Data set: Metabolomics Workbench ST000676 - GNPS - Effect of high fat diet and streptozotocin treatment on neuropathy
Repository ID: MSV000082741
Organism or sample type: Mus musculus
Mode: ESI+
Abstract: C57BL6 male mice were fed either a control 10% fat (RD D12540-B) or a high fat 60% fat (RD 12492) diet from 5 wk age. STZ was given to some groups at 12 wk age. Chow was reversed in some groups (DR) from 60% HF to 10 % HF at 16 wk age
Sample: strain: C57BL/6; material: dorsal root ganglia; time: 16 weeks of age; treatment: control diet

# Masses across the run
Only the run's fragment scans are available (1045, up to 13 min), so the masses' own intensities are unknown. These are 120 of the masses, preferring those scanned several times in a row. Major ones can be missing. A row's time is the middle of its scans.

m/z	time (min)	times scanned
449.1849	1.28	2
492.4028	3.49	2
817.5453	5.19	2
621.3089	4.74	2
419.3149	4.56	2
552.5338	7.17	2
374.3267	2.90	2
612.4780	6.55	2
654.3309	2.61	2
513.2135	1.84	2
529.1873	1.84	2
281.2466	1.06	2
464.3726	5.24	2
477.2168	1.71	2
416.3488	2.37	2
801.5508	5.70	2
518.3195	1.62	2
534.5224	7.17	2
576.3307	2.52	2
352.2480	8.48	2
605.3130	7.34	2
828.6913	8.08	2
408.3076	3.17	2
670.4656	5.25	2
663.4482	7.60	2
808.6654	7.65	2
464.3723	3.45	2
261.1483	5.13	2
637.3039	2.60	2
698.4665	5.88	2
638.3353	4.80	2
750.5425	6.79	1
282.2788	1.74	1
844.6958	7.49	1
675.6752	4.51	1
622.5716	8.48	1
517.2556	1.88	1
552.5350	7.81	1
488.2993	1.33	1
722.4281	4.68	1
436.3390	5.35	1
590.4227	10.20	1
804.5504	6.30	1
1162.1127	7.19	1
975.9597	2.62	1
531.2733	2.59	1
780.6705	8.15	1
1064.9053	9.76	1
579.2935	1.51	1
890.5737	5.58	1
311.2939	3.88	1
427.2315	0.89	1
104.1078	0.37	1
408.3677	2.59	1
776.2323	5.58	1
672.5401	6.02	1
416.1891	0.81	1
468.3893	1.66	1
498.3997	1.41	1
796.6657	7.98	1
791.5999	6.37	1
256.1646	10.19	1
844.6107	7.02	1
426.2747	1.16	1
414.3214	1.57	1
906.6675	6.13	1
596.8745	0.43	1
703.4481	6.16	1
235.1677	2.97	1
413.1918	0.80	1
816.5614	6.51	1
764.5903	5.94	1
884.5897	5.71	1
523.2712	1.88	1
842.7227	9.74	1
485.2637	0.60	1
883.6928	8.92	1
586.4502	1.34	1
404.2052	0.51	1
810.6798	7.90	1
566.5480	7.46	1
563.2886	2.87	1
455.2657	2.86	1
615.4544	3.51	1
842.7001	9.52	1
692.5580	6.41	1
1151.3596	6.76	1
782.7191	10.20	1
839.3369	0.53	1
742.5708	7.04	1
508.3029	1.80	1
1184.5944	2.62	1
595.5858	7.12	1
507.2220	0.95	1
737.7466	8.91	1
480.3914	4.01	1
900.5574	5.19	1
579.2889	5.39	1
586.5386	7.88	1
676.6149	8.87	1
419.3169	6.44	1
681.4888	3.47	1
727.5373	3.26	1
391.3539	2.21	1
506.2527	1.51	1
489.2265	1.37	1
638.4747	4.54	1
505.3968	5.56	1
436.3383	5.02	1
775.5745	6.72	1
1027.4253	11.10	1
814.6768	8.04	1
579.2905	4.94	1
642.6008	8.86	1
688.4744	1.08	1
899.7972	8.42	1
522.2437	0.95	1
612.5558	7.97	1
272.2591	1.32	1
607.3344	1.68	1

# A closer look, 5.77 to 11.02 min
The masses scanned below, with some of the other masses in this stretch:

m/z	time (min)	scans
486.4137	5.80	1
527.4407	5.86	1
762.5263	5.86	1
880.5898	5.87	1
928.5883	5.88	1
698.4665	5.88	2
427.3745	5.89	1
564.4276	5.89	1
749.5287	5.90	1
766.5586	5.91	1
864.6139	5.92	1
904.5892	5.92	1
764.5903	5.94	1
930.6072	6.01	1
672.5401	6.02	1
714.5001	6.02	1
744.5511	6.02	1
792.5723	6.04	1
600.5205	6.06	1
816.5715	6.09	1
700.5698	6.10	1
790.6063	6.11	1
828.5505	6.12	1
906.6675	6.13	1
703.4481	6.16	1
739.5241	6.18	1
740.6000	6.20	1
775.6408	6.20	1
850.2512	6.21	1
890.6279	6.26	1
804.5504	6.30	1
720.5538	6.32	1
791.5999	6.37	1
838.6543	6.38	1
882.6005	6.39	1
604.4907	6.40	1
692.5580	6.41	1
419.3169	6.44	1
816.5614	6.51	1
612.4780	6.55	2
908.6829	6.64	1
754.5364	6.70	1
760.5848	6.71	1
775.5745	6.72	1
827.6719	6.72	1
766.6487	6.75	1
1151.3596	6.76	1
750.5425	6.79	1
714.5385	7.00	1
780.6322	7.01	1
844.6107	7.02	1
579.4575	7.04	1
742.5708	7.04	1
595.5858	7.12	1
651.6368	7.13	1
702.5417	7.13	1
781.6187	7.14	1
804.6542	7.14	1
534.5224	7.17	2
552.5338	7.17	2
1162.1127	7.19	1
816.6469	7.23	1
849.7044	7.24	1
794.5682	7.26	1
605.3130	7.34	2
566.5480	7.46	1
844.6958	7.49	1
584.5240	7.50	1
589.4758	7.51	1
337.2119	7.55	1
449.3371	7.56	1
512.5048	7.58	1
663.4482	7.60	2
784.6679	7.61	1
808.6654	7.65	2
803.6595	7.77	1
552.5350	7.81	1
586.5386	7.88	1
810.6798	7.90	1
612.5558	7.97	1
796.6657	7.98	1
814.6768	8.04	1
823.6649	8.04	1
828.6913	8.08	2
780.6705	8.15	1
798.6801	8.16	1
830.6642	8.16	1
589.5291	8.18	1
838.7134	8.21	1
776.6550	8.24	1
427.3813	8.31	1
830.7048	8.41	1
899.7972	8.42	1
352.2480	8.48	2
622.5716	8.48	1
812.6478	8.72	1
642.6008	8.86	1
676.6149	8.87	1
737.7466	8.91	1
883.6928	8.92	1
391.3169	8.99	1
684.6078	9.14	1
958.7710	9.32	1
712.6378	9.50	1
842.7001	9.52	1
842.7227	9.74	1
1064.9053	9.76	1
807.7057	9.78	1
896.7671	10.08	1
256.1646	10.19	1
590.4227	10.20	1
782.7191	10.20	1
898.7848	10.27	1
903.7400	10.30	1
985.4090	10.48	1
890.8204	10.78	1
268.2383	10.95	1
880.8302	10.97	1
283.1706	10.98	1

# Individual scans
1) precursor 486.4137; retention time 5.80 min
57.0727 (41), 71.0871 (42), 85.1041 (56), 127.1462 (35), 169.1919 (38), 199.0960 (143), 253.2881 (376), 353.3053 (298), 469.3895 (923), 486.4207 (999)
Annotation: Candidate ion formulas, none certain: C28H56NO5+, score 0.91. Top candidate: [M+NH4]+ of C28H52O5. If C28H56NO5+: fragments: 469.3895 C28H53O5+, 353.3053 C22H41O3+, 253.2881 C18H37+, 199.0960 C10H15O4+. Neutral losses: NH3 to 469.3895.

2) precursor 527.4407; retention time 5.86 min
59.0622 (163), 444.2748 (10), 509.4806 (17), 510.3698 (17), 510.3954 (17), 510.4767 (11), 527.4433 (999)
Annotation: Ion formula C30H59N2O5+; adduct and structure open. This ion alone may not settle the call.

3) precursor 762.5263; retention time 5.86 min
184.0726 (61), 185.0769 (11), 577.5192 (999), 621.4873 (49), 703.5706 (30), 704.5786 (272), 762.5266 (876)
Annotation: [M+H]+ of PS 34:1, C40H76NO10P (rule-based lipid annotation).
Fragment ions: 577.5192 C37H69O4+ | 621.4873 C34H70O7P+ | 762.5266 C40H77NO10P+ precursor

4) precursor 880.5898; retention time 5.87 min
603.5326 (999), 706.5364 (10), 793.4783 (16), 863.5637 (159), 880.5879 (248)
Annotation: C45H87NO13P+; most likely C45H83O13P as [M+NH4]+. No structure assigned. (p = 1.00). Class: Glycerophospholipids.
Fragment ions: 603.5326 C39H71O4+ | 863.5637 C45H84O13P+ loss of NH3 | 880.5879 C45H87NO13P+ precursor

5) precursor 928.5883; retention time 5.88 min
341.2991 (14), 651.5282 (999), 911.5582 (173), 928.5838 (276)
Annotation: Tentatively the lipid PI 40:6 (C49H83O13P, [M+NH4]+). (p = 0.58)

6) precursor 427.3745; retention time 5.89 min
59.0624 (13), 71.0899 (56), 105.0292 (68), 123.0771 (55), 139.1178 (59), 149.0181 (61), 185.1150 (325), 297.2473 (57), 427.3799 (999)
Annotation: Ion formula C26H51O4+; adduct and structure open. A better scan would help confirm this.

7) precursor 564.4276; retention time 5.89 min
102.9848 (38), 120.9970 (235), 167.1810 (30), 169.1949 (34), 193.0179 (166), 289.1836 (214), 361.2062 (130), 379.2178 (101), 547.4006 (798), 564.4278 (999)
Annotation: Tentatively Propanoic acid, 3,3'-sulfonylbis-, didodecyl ester, CCCCCCCCCCCCOC(=O)CCS(=O)(=O)CCC(=O)OCCCCCCCCCCCC or a related isomer (C30H58O6S, [M+NH4]+). (p = 0.61).
Fragment ions: 102.9848 C3H3O2S+ | 169.1949 C12H25+ | 289.1836 C15H29O3S+ | 547.4006 C30H59O6S+ loss of NH3 | 564.4278 C30H62NO6S+ precursor

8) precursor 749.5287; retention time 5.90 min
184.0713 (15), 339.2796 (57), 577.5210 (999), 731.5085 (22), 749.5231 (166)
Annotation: C40H78O10P+; most likely C40H77O10P as [M+H]+. No structure assigned. (p = 0.82). Class: Glycerophospholipids.
Fragment ions: 577.5210 C37H69O4+

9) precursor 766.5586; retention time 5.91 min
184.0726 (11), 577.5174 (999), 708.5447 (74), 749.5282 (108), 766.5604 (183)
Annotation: Elutes with scan 8, and the two masses fit one molecule, C40H77O10P, as [M+H]+ there and [M+NH4]+ here. That would make the ion C40H81NO10P+.
Fragment ions: 577.5174 C37H69O4+ | 766.5604 C40H81NO10P+ precursor

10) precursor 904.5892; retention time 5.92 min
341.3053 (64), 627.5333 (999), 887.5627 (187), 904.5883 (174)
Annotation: C47H87NO13P+; most likely C47H83O13P as [M+NH4]+. No structure assigned. (p = 0.99). Class: Glycerophospholipids.
Fragment ions: 341.3053 C21H41O3+ | 627.5333 C41H71O4+ | 887.5627 C47H84O13P+ loss of NH3 | 904.5883 C47H87NO13P+ precursor

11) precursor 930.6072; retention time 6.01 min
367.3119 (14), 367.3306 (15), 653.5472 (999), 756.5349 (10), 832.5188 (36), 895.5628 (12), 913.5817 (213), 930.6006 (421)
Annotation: phosphatidylinositol; PI 40:5; C49H85O13P; [M+NH4]+. Only the total of carbons and double bonds is known.
Fragment ions: 913.5817 C49H86O13P+ loss of NH3 | 930.6006 C49H89NO13P+ precursor

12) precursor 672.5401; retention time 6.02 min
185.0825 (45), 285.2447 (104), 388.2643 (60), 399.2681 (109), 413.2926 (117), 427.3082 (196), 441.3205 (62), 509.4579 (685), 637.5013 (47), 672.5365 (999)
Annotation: Tentative composition C38H74NO8+.
Fragment ions: 285.2447 C20H31N+• | 427.3082 C24H43O6+ | 441.3205 C25H45O6+ | 509.4579 C32H61O4+ | 637.5013 C38H69O7+ loss of H2O + NH3 | 672.5365 C38H74NO8+ precursor

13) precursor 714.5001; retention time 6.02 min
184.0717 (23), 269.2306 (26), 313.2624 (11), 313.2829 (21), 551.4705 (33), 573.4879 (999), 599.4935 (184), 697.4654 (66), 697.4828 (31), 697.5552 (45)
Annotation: [M+H]+ of PE 34:3, C39H72NO8P. (p = 0.93).
Fragment ions: 573.4879 C37H65O4+ | 599.4935 C38H65NO4+•

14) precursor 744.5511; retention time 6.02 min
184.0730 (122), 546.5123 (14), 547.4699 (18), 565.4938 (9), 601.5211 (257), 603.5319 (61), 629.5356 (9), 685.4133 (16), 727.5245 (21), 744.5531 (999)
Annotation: Tentative composition C41H79NO8P+. (p = 0.77). Class: Glycerophospholipids.
Fragment ions: 184.0730 C5H15NO4P+ | 546.5123 C32H68NO5+ | 547.4699 C35H63O4+ | 601.5211 C39H69O4+ | 603.5319 C39H71O4+ | 727.5245 C41H76O8P+ loss of NH3 | 744.5531 C41H79NO8P+ precursor

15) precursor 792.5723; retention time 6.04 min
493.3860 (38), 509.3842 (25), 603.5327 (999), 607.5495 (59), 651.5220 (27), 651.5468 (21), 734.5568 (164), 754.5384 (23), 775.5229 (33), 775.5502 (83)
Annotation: Fragments are those of a phosphatidylglycerol (or its isomer BMP). Mass fits PG 36:2, C42H79O10P, as [M+NH4]+. Only the total of carbons and double bonds is known.
Fragment ions: 603.5327 C39H71O4+ | 775.5502 C42H80O10P+ loss of NH3

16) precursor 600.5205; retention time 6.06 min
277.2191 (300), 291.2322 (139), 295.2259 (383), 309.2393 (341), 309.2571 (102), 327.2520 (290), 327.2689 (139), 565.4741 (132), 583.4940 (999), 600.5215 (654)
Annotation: C35H70NO6+; most likely C35H66O6 as [M+NH4]+. No structure assigned. (p = 0.72).
Fragment ions: 291.2322 C19H31O2+ | 295.2259 C18H31O3+ | 309.2571 C23H33+ | 327.2520 C19H35O4+ | 327.2689 C23H35O+ | 583.4940 C35H67O6+ loss of NH3 | 600.5215 C35H70NO6+ precursor

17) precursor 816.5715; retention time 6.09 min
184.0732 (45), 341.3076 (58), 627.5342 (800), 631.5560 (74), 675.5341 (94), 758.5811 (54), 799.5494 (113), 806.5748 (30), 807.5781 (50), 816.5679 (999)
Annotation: Fragments are those of a phosphatidylglycerol (or its isomer BMP). Mass fits PG 38:4, C44H79O10P, as [M+NH4]+. Only the total of carbons and double bonds is known.
Fragment ions: 627.5342 C41H71O4+ | 675.5341 C38H76O7P+ | 799.5494 C44H80O10P+ loss of NH3 | 816.5679 C44H83NO10P+ precursor

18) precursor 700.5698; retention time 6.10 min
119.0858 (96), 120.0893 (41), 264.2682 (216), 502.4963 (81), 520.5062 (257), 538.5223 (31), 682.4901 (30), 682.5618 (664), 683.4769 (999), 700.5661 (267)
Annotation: Tentatively the lipid HexCer 34:1;O2 (C40H77NO8, [M+H]+). (p = 0.53).
Fragment ions: 119.0858 C9H11+ | 264.2682 C18H34N+ | 502.4963 C34H64NO+ | 520.5062 C34H66NO2+ | 682.5618 C40H76NO7+ loss of H2O | 700.5661 C40H78NO8+ precursor

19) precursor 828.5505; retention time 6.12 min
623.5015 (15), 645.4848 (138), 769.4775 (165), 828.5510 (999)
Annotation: C46H80NNaO8P+; most likely C46H80NO8P as [M+Na]+. No structure assigned. (p = 0.92). Class: Glycerophospholipids.
Fragment ions: 769.4775 C43H71NaO8P+ loss of C3H9N | 828.5510 C46H80NNaO8P+ precursor

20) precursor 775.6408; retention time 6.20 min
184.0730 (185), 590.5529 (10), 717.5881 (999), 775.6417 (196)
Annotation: Tentative composition C42H88N4O6P+. This ion alone may not settle the call. (p = 0.62).
Fragment ions: 184.0730 C5H15NO4P+ | 717.5881 C40H82N2O6P+ loss of C2H6N2 | 775.6417 C42H88N4O6P+ precursor

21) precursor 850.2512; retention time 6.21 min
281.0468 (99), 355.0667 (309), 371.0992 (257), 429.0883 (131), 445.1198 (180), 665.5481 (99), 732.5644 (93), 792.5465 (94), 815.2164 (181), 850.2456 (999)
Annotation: Reads as siloxane background ion. A better scan would help confirm this. (p = 0.93)

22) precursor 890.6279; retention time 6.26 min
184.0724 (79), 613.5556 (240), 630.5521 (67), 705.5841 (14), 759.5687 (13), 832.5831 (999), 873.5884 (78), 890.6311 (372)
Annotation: Tentative composition C48H90NO11S+. The selected precursor is its M+2 isotope peak.

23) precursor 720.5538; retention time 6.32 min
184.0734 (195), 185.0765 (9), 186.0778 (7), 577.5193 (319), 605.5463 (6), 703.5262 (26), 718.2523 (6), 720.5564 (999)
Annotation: phosphatidylcholine; PC 31:0; C39H78NO8P; [M+H]+.
Fragment ions: 184.0734 C5H15NO4P+ | 577.5193 C37H69O4+ | 703.5262 C39H76O8P+ loss of NH3 | 720.5564 C39H79NO8P+ precursor

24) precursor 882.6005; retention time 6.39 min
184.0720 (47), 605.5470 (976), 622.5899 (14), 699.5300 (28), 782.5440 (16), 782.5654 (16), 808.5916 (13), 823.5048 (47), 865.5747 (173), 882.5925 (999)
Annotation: Lipid: PI 36:1 (C45H85O13P, [M+NH4]+). Only the total of carbons and double bonds is known.
Fragment ions: 605.5470 C39H73O4+

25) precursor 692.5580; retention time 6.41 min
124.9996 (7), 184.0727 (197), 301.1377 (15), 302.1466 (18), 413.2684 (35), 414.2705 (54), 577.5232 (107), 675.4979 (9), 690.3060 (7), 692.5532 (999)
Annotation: Lipid: PC O-30:0 (C38H78NO7P, [M+H]+). Only the total of carbons and double bonds is known.
Fragment ions: 184.0727 C5H15NO4P+ | 413.2684 C19H42O7P+ | 692.5532 C38H79NO7P+ precursor

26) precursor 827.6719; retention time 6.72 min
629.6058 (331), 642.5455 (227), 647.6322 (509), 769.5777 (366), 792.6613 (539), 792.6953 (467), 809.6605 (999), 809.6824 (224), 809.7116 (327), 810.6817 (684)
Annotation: Neutral losses: H2O to 809.6605.

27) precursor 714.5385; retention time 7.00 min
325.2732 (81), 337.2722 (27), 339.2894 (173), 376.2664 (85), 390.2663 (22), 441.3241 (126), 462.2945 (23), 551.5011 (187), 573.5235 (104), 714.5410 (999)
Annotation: C40H77NO7P+; most likely C40H76NO7P as [M+H]+. No structure assigned. (p = 0.91). Class: Glycerophospholipids.
Fragment ions: 325.2732 C20H37O3+ | 337.2722 C21H37O3+ | 339.2894 C21H39O3+ | 390.2663 C23H36NO4+ | 551.5011 C35H67O4+ | 573.5235 C38H69O3+ | 714.5410 C40H77NO7P+ precursor

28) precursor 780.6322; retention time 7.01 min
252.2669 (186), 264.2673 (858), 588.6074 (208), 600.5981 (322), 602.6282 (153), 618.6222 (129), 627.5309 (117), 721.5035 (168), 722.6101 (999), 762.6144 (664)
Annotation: hexosylceramide; HexCer 18:1;O2/22:2; C46H85NO8; [M+H]+.
Fragment ions: 264.2673 C18H34N+ | 588.6074 C40H78NO+ | 618.6222 C41H80NO2+ | 722.6101 C44H82O7+•

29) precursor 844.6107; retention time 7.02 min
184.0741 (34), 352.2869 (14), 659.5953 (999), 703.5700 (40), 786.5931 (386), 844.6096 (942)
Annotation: Ion formula C46H87NO10P+; adduct and structure open. (p = 1.00). Class: Glycerophospholipids.
Fragment ions: 659.5953 C43H79O4+ | 844.6096 C46H87NO10P+ precursor

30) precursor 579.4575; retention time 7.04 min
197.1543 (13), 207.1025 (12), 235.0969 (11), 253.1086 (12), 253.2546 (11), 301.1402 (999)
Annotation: Candidate ion formulas, none certain: C30H63N2O8+, score 0.19.

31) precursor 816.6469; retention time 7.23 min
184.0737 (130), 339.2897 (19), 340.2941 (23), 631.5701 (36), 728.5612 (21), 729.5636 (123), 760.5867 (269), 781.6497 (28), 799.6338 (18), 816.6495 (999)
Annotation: C46H91NO8P+; most likely C46H90NO8P as [M+H]+. No structure assigned. (p = 0.80). Class: Glycerophospholipids.
Fragment ions: 184.0737 C5H15NO4P+ | 339.2897 C21H39O3+ | 728.5612 C41H79NO7P+ loss of C5H12O | 760.5867 C42H83NO8P+ loss of C4H8 | 816.6495 C46H91NO8P+ precursor

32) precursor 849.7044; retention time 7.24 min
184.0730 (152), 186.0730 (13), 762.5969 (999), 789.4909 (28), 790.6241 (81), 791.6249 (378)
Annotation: Ion formula C47H98N2O8P+; adduct and structure open. (p = 0.96).
Fragment ions: 184.0730 C5H15NO4P+ | 762.5969 C42H85NO8P+ loss of C5H13N | 791.6249 C43H88N2O8P+ loss of C4H10

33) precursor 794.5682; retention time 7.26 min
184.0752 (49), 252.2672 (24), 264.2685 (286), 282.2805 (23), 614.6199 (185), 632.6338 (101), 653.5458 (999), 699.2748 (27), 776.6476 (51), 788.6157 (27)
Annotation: Level 3: PE 40:5 | C45H80NO8P | [M+H]+. Only the total of carbons and double bonds is known.
Fragment ions: 264.2685 C18H34N+

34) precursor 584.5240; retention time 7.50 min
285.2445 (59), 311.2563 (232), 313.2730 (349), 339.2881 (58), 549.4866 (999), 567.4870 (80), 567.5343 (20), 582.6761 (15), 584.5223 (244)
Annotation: diacylglycerol; DG 16:0_16:1; C35H66O5; [M+NH4]+. Double-bond positions are not determined.
Fragment ions: 311.2563 C19H35O3+ | 313.2730 C19H37O3+ | 339.2881 C21H39O3+ | 549.4866 C35H65O4+ loss of H2O + NH3 | 584.5223 C35H70NO5+ precursor

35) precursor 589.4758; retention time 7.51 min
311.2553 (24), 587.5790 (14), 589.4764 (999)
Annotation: Elutes with scan 34, and together they fit one molecule, C35H66O5, as [M+NH4]+ there and [M+Na]+ here. So this ion is probably C35H66NaO5+.
Fragment ions: 311.2553 C17H36NaO3+ | 589.4764 C35H66NaO5+ precursor

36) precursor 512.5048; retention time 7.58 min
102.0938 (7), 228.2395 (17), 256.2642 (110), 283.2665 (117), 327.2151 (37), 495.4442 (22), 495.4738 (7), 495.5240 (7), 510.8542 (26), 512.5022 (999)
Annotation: Ion formula C32H66NO3+; adduct and structure open. A better scan would help confirm this.

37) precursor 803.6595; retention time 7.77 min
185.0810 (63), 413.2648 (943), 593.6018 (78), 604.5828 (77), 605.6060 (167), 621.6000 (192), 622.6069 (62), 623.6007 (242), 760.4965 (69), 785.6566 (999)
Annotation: Tentative composition C45H92N2O7P+. (p = 0.51).
Fragment ions: 185.0810 C9H13O4+ | 605.6060 C44H77+ | 621.6000 C44H77O+ | 785.6566 C45H90N2O6P+ loss of H2O

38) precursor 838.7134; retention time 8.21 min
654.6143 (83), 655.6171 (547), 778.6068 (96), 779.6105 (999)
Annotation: Tentative composition C50H96NO8+. A better scan would help confirm this.

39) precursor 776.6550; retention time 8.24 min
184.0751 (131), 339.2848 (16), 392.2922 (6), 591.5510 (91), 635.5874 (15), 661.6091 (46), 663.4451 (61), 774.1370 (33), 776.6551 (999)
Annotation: ether phosphatidylcholine; PC O-36:0; C44H90NO7P; [M+H]+.
Fragment ions: 184.0751 C12H10NO+ | 392.2922 C20H43NO4P+ | 591.5510 C35H76O4P+ | 776.6551 C44H91NO7P+ precursor

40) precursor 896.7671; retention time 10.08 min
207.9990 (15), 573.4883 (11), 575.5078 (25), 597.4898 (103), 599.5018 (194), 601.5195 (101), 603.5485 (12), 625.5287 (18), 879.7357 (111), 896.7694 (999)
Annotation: Ion formula C57H102NO6+; adduct and structure open. (p = 0.99). Class: Glycerolipids.
Fragment ions: 573.4883 C37H65O4+ | 575.5078 C40H65NO+• | 597.4898 C39H65O4+ | 599.5018 C39H67O4+ | 601.5195 C39H69O4+ | 603.5485 C43H71O+ | 896.7694 C57H102NO6+ precursor

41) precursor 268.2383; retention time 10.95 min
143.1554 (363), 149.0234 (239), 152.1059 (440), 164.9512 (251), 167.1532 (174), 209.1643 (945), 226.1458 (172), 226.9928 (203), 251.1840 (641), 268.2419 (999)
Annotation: Neutral losses: C3H9N to 209.1643.

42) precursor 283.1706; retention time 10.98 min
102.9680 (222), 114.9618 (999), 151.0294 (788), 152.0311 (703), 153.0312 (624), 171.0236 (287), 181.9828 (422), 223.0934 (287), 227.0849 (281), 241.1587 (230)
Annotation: Unassigned.

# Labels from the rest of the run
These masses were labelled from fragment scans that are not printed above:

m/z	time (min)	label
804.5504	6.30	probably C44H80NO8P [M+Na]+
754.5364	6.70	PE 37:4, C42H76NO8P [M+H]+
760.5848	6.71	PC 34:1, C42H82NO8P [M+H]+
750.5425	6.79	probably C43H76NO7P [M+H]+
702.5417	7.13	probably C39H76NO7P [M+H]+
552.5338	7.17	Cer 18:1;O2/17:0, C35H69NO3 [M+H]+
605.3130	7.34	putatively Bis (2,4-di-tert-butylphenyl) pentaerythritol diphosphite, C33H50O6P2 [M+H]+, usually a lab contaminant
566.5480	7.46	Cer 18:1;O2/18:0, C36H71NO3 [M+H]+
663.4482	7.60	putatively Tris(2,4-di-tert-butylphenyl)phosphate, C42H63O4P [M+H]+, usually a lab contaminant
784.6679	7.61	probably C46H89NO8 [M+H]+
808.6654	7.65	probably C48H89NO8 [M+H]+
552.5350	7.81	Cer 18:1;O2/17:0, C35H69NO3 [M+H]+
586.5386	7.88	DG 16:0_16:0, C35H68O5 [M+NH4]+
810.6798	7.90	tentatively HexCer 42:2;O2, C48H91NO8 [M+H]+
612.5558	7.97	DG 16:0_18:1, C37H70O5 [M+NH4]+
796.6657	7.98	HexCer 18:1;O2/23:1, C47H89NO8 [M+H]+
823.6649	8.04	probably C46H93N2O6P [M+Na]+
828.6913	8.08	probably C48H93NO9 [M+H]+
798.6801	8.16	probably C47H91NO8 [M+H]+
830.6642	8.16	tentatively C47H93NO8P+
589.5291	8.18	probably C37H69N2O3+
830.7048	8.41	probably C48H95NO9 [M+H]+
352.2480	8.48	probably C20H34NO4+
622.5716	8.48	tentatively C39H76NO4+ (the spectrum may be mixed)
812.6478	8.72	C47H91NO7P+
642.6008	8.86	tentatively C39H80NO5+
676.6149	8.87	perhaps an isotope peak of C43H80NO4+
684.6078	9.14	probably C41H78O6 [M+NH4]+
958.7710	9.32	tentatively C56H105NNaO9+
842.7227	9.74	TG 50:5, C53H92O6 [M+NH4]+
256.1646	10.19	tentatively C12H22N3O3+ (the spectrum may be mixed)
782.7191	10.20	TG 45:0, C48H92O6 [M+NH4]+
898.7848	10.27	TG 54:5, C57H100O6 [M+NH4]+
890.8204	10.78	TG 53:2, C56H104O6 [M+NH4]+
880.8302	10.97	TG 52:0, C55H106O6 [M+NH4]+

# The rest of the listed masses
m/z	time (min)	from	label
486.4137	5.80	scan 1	unlabelled
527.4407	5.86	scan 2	probably C30H59N2O5+
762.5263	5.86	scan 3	PS 34:1, C40H76NO10P [M+H]+
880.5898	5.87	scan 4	probably C45H83O13P [M+NH4]+
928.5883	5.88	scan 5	tentatively PI 40:6, C49H83O13P [M+NH4]+
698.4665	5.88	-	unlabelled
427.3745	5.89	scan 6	probably C26H51O4+
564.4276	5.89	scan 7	tentatively Propanoic acid, 3,3'-sulfonylbis-, didodecyl ester or an isomer, C30H58O6S [M+NH4]+, usually a lab contaminant
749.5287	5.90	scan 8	probably C40H77O10P [M+H]+
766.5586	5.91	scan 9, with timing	probably [M+NH4]+ of the molecule that gives 749.5287 (C40H77O10P)
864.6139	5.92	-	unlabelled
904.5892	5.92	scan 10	probably C47H83O13P [M+NH4]+
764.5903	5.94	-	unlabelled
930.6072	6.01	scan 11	PI 40:5, C49H85O13P [M+NH4]+
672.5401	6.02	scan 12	tentatively C38H74NO8+
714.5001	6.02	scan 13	PE 34:3, C39H72NO8P [M+H]+
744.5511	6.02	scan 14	tentatively C41H79NO8P+
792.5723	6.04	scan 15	PG 36:2 or its isomer BMP, C42H79O10P [M+NH4]+
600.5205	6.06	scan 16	probably C35H66O6 [M+NH4]+
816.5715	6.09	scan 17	PG 38:4 or its isomer BMP, C44H79O10P [M+NH4]+
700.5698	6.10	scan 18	tentatively HexCer 34:1;O2, C40H77NO8 [M+H]+
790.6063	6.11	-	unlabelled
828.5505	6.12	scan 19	probably C46H80NO8P [M+Na]+
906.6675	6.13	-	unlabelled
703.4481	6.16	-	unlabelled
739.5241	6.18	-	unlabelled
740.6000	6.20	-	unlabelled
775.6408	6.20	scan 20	tentatively C42H88N4O6P+
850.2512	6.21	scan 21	probably a siloxane background ion
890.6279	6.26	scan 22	perhaps an isotope peak of C48H90NO11S+
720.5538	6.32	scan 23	PC 31:0, C39H78NO8P [M+H]+
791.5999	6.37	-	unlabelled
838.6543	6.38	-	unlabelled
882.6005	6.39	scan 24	PI 36:1, C45H85O13P [M+NH4]+
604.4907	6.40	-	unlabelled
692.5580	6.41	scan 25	PC O-30:0, C38H78NO7P [M+H]+
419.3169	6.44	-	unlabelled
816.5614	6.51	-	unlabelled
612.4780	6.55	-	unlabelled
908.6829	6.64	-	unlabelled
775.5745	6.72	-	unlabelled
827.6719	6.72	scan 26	unlabelled
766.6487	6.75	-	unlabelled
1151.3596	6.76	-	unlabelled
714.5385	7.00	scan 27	probably C40H76NO7P [M+H]+
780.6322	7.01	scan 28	HexCer 18:1;O2/22:2, C46H85NO8 [M+H]+
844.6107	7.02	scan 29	C46H87NO10P+
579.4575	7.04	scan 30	unlabelled
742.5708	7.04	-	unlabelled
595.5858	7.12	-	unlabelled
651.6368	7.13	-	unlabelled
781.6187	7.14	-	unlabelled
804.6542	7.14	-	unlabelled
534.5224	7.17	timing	probably [M+H-H2O]+ of the molecule that gives 552.5338 (Cer 18:1;O2/17:0)
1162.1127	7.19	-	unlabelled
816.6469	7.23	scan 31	probably C46H90NO8P [M+H]+
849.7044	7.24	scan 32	C47H98N2O8P+
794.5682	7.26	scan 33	PE 40:5, C45H80NO8P [M+H]+
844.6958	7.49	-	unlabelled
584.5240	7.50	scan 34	DG 16:0_16:1, C35H66O5 [M+NH4]+
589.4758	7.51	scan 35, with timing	probably [M+Na]+ of the molecule that gives 584.5240 (DG 16:0_16:1)
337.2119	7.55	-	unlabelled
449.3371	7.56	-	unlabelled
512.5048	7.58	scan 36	probably C32H66NO3+
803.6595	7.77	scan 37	tentatively C45H92N2O7P+
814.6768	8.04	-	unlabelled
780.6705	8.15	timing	probably [M+H-H2O]+ of the molecule that gives 798.6801 (C47H91NO8)
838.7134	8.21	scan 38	tentatively C50H96NO8+
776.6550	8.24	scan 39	PC O-36:0, C44H90NO7P [M+H]+
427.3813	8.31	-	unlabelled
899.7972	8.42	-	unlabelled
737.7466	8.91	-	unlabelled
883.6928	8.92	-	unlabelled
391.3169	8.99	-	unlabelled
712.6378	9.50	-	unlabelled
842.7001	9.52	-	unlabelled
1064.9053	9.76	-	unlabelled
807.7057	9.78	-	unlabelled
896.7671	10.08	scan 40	C57H102NO6+
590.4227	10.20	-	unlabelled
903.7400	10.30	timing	probably [M+Na]+ of the molecule that gives 898.7848 (TG 54:5)
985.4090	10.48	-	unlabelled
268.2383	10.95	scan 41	unlabelled
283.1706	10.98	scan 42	unlabelled

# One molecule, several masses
- At 5.90 min, 2 masses probably come from one molecule, C40H77O10P: 749.5287 [M+H]+ and 766.5586 [M+NH4]+.
- At 7.17 min, 2 masses probably come from one molecule, Cer 18:1;O2/17:0 (C35H69NO3): 552.5338 [M+H]+ and 534.5224 [M+H-H2O]+.
- At 7.50 min, 2 masses probably come from one molecule, DG 16:0_16:1 (C35H66O5): 584.5240 [M+NH4]+ and 589.4758 [M+Na]+.
- At 8.16 min, 2 masses probably come from one molecule, C47H91NO8: 798.6801 [M+H]+ and 780.6705 [M+H-H2O]+.
- At 10.27 min, 2 masses probably come from one molecule, TG 54:5 (C57H100O6): 898.7848 [M+NH4]+ and 903.7400 [M+Na]+.